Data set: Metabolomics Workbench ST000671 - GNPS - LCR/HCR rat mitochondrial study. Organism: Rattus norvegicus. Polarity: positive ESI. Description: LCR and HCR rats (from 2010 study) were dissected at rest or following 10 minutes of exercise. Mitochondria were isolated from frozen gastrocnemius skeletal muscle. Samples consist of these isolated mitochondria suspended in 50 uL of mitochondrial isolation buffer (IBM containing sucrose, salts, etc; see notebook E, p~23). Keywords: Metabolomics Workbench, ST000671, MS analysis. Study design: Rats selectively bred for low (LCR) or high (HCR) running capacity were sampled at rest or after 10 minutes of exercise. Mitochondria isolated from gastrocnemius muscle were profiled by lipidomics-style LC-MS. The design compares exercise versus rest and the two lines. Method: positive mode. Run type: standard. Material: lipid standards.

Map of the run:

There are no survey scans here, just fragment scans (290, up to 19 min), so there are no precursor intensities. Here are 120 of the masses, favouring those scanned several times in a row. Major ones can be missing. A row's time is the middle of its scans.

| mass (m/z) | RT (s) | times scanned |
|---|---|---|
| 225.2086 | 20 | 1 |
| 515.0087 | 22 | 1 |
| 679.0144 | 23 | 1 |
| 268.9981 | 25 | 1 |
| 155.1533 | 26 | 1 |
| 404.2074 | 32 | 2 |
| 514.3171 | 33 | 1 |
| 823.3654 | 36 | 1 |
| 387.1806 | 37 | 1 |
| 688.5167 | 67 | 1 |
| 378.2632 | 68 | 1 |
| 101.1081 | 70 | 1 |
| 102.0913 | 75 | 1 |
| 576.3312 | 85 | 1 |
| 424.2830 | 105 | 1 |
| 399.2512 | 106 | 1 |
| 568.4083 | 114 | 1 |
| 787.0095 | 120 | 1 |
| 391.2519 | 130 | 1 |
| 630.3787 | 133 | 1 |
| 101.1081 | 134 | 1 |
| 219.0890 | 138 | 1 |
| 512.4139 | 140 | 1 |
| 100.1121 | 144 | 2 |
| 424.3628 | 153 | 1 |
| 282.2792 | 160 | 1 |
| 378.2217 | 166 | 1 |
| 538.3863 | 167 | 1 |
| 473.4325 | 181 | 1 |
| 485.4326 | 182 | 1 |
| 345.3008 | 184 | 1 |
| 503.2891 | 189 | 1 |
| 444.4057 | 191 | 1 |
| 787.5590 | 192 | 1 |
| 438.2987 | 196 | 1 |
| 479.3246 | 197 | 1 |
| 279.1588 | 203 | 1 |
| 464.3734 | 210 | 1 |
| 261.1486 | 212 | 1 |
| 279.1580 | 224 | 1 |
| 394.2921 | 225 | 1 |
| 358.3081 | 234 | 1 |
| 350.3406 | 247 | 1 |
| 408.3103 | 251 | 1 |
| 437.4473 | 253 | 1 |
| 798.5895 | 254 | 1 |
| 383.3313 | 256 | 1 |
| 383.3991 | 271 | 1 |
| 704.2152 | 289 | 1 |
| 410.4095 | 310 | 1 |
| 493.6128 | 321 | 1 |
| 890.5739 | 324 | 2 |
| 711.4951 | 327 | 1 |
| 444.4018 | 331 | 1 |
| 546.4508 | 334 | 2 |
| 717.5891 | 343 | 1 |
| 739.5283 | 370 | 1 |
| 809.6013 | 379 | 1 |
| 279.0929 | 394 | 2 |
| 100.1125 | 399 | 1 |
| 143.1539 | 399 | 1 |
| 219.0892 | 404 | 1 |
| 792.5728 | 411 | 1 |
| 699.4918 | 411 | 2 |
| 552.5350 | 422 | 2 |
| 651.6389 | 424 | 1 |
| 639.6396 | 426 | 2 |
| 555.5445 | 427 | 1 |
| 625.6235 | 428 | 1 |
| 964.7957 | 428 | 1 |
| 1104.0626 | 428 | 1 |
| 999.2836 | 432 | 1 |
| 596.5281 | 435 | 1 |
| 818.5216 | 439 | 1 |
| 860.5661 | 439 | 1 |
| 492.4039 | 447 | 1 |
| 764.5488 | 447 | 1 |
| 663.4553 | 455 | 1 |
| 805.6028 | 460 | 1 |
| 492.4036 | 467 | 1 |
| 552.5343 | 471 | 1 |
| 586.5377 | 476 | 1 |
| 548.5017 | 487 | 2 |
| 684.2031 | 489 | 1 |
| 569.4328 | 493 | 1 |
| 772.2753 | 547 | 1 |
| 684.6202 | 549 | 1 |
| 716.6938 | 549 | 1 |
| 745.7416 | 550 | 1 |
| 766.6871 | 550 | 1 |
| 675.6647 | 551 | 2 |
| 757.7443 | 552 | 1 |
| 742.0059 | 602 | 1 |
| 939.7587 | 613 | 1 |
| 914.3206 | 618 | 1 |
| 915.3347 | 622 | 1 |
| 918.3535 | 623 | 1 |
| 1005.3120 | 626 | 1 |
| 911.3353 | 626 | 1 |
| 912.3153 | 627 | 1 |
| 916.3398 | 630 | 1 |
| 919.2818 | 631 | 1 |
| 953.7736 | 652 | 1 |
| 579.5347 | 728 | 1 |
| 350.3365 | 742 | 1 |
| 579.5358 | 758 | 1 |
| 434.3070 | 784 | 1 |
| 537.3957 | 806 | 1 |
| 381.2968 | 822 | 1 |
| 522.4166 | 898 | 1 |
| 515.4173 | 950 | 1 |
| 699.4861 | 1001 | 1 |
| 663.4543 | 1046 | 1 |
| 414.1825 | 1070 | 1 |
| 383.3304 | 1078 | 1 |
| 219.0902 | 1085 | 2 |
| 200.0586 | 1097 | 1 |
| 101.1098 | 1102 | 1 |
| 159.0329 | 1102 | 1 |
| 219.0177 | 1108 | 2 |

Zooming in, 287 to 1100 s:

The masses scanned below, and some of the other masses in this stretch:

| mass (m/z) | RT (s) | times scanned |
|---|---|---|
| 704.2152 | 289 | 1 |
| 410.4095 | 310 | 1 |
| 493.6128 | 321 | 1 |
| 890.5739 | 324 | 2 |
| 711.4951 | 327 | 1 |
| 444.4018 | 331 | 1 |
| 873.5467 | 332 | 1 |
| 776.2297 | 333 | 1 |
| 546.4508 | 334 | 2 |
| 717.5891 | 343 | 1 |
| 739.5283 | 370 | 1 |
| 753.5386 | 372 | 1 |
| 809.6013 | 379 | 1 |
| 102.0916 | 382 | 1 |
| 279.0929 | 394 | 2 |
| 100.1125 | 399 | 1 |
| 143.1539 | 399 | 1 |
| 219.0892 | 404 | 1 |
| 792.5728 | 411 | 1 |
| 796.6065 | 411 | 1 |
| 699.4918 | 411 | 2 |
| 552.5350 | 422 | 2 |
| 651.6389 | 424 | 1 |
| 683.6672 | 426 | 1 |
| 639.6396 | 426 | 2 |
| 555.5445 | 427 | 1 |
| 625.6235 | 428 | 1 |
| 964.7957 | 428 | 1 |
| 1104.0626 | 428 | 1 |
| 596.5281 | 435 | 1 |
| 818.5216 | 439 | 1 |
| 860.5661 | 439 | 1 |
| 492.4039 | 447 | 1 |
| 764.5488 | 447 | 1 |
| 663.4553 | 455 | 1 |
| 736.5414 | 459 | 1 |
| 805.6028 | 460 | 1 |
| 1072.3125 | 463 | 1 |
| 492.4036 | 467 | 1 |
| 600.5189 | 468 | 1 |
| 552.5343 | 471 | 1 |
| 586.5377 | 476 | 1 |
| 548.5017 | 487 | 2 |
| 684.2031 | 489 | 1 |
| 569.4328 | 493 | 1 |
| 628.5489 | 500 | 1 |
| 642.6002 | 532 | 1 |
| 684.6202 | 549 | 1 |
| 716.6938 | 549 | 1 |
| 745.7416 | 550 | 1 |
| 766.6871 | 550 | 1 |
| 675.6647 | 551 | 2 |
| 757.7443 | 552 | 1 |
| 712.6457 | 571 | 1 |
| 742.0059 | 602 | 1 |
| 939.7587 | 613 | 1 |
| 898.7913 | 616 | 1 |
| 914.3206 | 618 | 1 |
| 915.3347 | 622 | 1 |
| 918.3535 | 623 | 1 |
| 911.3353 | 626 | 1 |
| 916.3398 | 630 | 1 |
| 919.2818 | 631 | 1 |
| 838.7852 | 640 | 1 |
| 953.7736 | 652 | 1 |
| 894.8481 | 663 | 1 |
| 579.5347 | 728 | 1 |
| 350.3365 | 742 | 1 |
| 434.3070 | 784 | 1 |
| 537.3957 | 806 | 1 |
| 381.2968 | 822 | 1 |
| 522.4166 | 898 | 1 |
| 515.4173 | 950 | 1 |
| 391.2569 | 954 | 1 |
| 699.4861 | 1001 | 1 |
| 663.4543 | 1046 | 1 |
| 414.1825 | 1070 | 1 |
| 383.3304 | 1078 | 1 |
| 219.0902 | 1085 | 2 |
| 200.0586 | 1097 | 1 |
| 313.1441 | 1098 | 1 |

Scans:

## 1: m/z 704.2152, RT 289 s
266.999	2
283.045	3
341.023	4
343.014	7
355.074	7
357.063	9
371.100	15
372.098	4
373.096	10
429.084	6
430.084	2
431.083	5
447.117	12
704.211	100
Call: Ranked ion formulas (unconfirmed): C33H38NO16+ 0.20. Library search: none.

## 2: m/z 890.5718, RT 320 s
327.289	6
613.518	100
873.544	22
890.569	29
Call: C46H85NO13P+; most likely C46H81O13P as [M+NH4]+. No structure assigned. (p = 0.99). Class: Glycerophospholipids.
Peak formulas, by exact mass:
  890.569: C46H85NO13P+ (precursor)
  873.544: C46H82O13P+ (loss of NH3)
  613.518: C40H69O4+
  327.289: C20H39O3+

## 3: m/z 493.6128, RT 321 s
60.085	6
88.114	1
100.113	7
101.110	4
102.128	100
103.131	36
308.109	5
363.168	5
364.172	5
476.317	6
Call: Small ions: 102.128 C6H16N+, 100.113 C6H14N+. Formula: undetermined. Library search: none.

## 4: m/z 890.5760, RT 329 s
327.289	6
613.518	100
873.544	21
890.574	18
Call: C46H85NO13P+; most likely C46H81O13P as [M+NH4]+. No structure assigned. (p = 0.99). Class: Glycerophospholipids.
Peak formulas, by exact mass:
  890.574: C46H85NO13P+ (precursor)
  873.544: C46H82O13P+ (loss of NH3)
  613.518: C40H69O4+
  327.289: C20H39O3+

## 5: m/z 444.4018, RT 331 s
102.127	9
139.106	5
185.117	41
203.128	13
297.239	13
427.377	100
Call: Precursor loses NH3 to 427.377. Ranked ion formulas (unconfirmed): C26H54NO4+ 0.81. If C26H54NO4+: peaks explained: 427.377 C26H51O4+, 203.128 C10H19O4+, 185.117 C10H17O3+. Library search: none.

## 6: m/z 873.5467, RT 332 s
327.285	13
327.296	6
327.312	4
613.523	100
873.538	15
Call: Tentatively the lipid PI 37:4 (C46H81O13P, [M+H]+). (p = 0.63).
Peak formulas, by exact mass:
  613.523: C40H69O4+

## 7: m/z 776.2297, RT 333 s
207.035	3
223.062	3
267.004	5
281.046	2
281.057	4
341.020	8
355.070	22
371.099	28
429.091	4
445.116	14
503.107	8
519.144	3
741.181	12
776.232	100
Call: Likely siloxane background ion. (p = 0.95)

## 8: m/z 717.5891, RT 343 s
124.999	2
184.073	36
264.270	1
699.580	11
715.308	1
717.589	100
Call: sphingomyelin; SM 35:1;O2; C40H81N2O6P; [M+H]+. Sum composition; the individual chains are not resolved.
Peak formulas, by exact mass:
  717.589: C40H82N2O6P+ (precursor)
  699.580: C40H80N2O5P+ (loss of H2O)
  184.073: C5H15NO4P+

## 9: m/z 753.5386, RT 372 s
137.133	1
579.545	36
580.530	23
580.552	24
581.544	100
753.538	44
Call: Ranked ion formulas (unconfirmed): C41H79NaO8P+ 0.09. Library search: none.

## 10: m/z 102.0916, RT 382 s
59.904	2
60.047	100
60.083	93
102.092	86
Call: Best ion formula, uncertain: C5H12NO+.

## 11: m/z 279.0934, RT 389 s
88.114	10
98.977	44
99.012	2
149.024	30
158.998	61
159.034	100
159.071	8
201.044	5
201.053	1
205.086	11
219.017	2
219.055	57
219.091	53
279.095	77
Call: Likely metal adduct ion. (p = 0.62)

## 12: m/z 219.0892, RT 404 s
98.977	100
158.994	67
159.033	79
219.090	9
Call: Likely metal adduct ion. (p = 0.71)

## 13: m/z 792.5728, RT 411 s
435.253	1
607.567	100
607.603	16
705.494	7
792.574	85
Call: Composition C42H83NO10P+; not identified further. (p = 1.00). Class: Glycerophospholipids.
Peak formulas, by exact mass:
  792.574: C42H83NO10P+ (precursor)
  607.603: C40H79O3+
  607.567: C39H75O4+

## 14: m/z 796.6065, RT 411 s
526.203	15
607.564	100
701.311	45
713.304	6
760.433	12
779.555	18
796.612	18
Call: Lipid: PG 36:0 (C42H83O10P, [M+NH4]+). Only the total of carbons and double bonds is known.
Peak formulas, by exact mass:
  796.612: C42H87NO10P+ (precursor)
  607.564: C39H75O4+

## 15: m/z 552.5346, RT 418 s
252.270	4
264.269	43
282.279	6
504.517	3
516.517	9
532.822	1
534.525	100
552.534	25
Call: [M+H]+ of Cer 18:1;O2/17:0, C35H69NO3 (rule-based lipid annotation). Double-bond positions are not determined.
Peak formulas, by exact mass:
  552.534: C35H70NO3+ (precursor)
  534.525: C35H68NO2+ (loss of H2O)
  516.517: C35H66NO+ (loss of 2 H2O)
  282.279: C18H36NO+
  264.269: C18H34N+
  252.270: C17H34N+

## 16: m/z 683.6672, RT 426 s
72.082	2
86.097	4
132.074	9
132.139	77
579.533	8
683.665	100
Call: Small ions: 132.139 C7H18NO+, 86.097 C5H12N+. Ranked ion formulas (unconfirmed): C42H87N2O4+ 0.26. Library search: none.

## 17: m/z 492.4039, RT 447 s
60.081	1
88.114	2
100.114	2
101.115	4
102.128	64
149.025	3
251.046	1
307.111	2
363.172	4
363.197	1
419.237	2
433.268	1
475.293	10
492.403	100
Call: Best ion formula, uncertain: C30H54NO4+. The call may need more than this one scan. (p = 0.76)

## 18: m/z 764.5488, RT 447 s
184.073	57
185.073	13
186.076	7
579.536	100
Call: [M+H]+ of PS 34:0, C40H78NO10P. (p = 1.00).
Peak formulas, by exact mass:
  579.536: C37H71O4+
  184.073: C5H15NO4P+

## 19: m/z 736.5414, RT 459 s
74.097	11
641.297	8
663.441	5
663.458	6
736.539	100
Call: Best ion formula, uncertain: C51H71NNaO+. (p = 0.68).
Peak formulas, by exact mass:
  736.539: C51H71NNaO+ (precursor)
  663.458: C47H60NaO+ (loss of C4H11N)
  74.097: C4H12N+

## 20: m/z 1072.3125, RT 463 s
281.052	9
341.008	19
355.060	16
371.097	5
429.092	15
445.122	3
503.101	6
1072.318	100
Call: Likely siloxane background ion. A better scan would help confirm this. (p = 0.92)

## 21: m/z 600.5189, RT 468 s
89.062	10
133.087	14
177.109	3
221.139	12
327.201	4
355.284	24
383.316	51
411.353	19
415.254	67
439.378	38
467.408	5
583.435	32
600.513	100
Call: [M+NH4]+ of TG 32:0, C35H66O6 (rule-based lipid annotation).
Peak formulas, by exact mass:
  600.513: C35H70NO6+ (precursor)
  467.408: C29H55O4+
  439.378: C27H51O4+
  383.316: C23H43O4+
  355.284: C21H39O4+

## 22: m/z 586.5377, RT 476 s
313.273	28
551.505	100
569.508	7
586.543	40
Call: C35H72NO5+; most likely C35H68O5 as [M+NH4]+. No structure assigned. (p = 0.99). Class: Glycerolipids.
Peak formulas, by exact mass:
  586.543: C35H72NO5+ (precursor)
  551.505: C35H67O4+ (loss of H2O + NH3)
  313.273: C19H37O3+

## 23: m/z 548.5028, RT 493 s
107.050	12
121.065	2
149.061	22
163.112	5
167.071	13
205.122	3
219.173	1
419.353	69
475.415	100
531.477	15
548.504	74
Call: Composition C35H66NO3+; not identified further. (p = 1.00). Class: Fatty Acyls.
Peak formulas, by exact mass:
  548.504: C35H66NO3+ (precursor)
  531.477: C35H63O3+ (loss of NH3)
  475.415: C31H55O3+ (loss of C4H11N)
  419.353: C27H47O3+
  167.071: C9H11O3+
  163.112: C11H15O+
  149.061: C9H9O2+
  107.050: C7H7O+

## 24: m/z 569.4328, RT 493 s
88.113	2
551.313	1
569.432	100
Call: Composition C35H62KO3+; not identified further. Another ion of the same compound would help confirm this.

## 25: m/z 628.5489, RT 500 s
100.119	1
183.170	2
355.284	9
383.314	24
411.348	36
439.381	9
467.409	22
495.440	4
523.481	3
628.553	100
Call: Level 3: TG 34:0 | C37H70O6 | [M+NH4]+. Only the total of carbons and double bonds is known.
Peak formulas, by exact mass:
  628.553: C37H74NO6+ (precursor)
  495.440: C31H59O4+
  467.409: C29H55O4+
  439.381: C27H51O4+
  411.348: C25H47O4+
  383.314: C23H43O4+
  355.284: C21H39O4+

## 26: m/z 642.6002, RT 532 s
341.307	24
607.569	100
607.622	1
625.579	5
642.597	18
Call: Best ion formula, uncertain: C39H80NO5+.
Peak formulas, by exact mass:
  642.597: C39H80NO5+ (precursor)
  625.579: C39H77O5+ (loss of NH3)
  607.569: C39H75O4+ (loss of H2O + NH3)
  341.307: C21H41O3+

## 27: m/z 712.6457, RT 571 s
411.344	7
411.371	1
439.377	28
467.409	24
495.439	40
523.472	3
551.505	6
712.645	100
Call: triacylglycerol; TG 40:0; C43H82O6; [M+NH4]+. Sum composition; the individual chains are not resolved.
Peak formulas, by exact mass:
  712.645: C43H86NO6+ (precursor)
  551.505: C35H67O4+
  523.472: C33H63O4+
  495.439: C31H59O4+
  467.409: C29H55O4+
  439.377: C27H51O4+
  411.344: C25H47O4+

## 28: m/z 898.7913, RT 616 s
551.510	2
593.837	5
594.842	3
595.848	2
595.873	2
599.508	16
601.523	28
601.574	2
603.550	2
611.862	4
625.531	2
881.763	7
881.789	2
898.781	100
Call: C57H104NO6+; most likely C57H100O6 as [M+NH4]+. No structure assigned. A better scan would help confirm this. (p = 0.85).
Peak formulas, by exact mass:
  898.781: C57H104NO6+ (precursor)
  881.763: C57H101O6+ (loss of NH3)
  601.574: C37H77O5+
  601.523: C39H69O4+
  599.508: C39H67O4+

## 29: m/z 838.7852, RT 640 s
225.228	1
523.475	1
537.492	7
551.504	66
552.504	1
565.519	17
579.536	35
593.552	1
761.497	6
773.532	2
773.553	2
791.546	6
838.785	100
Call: triacylglycerol; TG 49:0; C52H100O6; [M+NH4]+. Only the total of carbons and double bonds is known.
Peak formulas, by exact mass:
  838.785: C52H104NO6+ (precursor)
  579.536: C37H71O4+
  565.519: C36H69O4+
  551.504: C35H67O4+
  537.492: C34H65O4+

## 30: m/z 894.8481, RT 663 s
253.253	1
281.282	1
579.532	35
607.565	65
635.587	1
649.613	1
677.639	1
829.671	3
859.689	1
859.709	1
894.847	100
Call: Level 3: TG 53:0 | C56H108O6 | [M+NH4]+. Sum composition; the individual chains are not resolved.
Peak formulas, by exact mass:
  894.847: C56H112NO6+ (precursor)
  607.565: C39H75O4+
  579.532: C37H71O4+

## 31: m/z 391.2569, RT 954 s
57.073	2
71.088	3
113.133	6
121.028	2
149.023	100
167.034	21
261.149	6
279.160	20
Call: Small ions: 113.133 C8H17+. Ranked ion formulas (unconfirmed): C22H35N2O4+ 0.21. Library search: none.

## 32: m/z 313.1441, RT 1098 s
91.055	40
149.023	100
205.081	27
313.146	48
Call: [M+H]+ of C19H20O4; probably Benzyl butyl phthalate, CCCCOC(=O)c1ccccc1C(=O)OCc1ccccc1 or a near isomer. (p = 0.81). Class: Benzene and substituted derivatives.
Structure candidates for C19H20O4 [M+H]+, most likely first:
  0.45 Benzyl butyl phthalate, CCCCOC(=O)c1ccccc1C(=O)OCc1ccccc1
  0.55 something else
Peak formulas, by exact mass:
  313.146: C19H21O4+ (precursor)
  149.023: C8H5O3+
  91.055: C7H7+

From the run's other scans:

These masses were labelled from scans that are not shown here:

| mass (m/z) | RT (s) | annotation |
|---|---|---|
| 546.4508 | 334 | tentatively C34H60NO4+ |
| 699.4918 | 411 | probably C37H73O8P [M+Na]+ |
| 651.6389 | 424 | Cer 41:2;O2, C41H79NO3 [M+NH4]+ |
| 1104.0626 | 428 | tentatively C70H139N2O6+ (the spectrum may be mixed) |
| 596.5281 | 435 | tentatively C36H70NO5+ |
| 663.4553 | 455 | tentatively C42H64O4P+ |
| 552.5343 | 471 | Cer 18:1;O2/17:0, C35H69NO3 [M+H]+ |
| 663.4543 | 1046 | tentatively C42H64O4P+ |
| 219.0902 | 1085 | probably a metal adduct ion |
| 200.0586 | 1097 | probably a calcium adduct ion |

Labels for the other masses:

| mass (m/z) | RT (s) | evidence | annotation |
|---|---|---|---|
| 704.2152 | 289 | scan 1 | unlabelled |
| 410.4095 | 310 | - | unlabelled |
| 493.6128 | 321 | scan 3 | unlabelled |
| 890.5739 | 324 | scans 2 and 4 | probably C46H81O13P [M+NH4]+ |
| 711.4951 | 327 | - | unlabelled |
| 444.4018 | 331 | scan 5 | unlabelled |
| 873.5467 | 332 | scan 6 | tentatively PI 37:4, C46H81O13P [M+H]+ |
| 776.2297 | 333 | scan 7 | probably a siloxane background ion |
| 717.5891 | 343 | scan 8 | SM 35:1;O2, C40H81N2O6P [M+H]+ |
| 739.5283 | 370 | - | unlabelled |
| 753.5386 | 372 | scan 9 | unlabelled |
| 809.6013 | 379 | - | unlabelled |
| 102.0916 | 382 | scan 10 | tentatively C5H12NO+ |
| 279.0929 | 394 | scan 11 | probably a metal adduct ion |
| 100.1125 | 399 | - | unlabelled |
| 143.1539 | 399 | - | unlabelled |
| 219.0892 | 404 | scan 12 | probably a metal adduct ion |
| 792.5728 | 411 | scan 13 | C42H83NO10P+ |
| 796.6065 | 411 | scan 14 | PG 36:0 or its isomer BMP, C42H83O10P [M+NH4]+ |
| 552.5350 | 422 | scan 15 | Cer 18:1;O2/17:0, C35H69NO3 [M+H]+ |
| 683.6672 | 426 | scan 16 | unlabelled |
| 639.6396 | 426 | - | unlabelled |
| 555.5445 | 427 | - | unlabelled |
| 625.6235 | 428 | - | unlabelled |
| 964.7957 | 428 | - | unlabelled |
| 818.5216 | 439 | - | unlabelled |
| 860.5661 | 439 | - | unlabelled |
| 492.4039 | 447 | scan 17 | tentatively C30H54NO4+ |
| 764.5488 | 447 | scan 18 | PS 34:0, C40H78NO10P [M+H]+ |
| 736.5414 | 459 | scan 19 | tentatively C51H71NNaO+ |
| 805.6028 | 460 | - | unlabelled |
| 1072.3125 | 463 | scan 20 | probably a siloxane background ion |
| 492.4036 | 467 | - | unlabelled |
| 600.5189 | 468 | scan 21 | TG 32:0, C35H66O6 [M+NH4]+ |
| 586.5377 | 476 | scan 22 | probably C35H68O5 [M+NH4]+ |
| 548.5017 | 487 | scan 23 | C35H66NO3+ |
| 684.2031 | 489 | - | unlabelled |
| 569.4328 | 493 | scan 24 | probably C35H62KO3+ |
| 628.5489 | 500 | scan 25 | TG 34:0, C37H70O6 [M+NH4]+ |
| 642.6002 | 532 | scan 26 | tentatively C39H80NO5+ |
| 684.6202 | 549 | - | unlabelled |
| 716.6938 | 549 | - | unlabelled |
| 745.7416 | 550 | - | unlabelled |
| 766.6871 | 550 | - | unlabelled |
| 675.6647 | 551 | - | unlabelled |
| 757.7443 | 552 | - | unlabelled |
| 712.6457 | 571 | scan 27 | TG 40:0, C43H82O6 [M+NH4]+ |
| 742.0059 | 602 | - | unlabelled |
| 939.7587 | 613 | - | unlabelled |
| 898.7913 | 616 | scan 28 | probably C57H100O6 [M+NH4]+ |
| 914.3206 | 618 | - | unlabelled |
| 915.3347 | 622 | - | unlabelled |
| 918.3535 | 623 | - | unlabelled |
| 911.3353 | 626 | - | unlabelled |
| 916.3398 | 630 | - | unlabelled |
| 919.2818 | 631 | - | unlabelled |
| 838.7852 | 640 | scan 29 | TG 49:0, C52H100O6 [M+NH4]+ |
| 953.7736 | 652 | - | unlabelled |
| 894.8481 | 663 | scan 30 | TG 53:0, C56H108O6 [M+NH4]+ |
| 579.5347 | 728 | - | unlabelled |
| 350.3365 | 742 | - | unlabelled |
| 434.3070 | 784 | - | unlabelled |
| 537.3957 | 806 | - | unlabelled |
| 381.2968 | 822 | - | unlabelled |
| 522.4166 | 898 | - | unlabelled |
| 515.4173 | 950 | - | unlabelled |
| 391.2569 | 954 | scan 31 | unlabelled |
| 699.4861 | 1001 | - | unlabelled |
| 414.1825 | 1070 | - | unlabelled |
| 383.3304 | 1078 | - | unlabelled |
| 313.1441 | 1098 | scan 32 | likely Benzyl butyl phthalate or an isomer, C19H20O4 [M+H]+, usually a lab contaminant |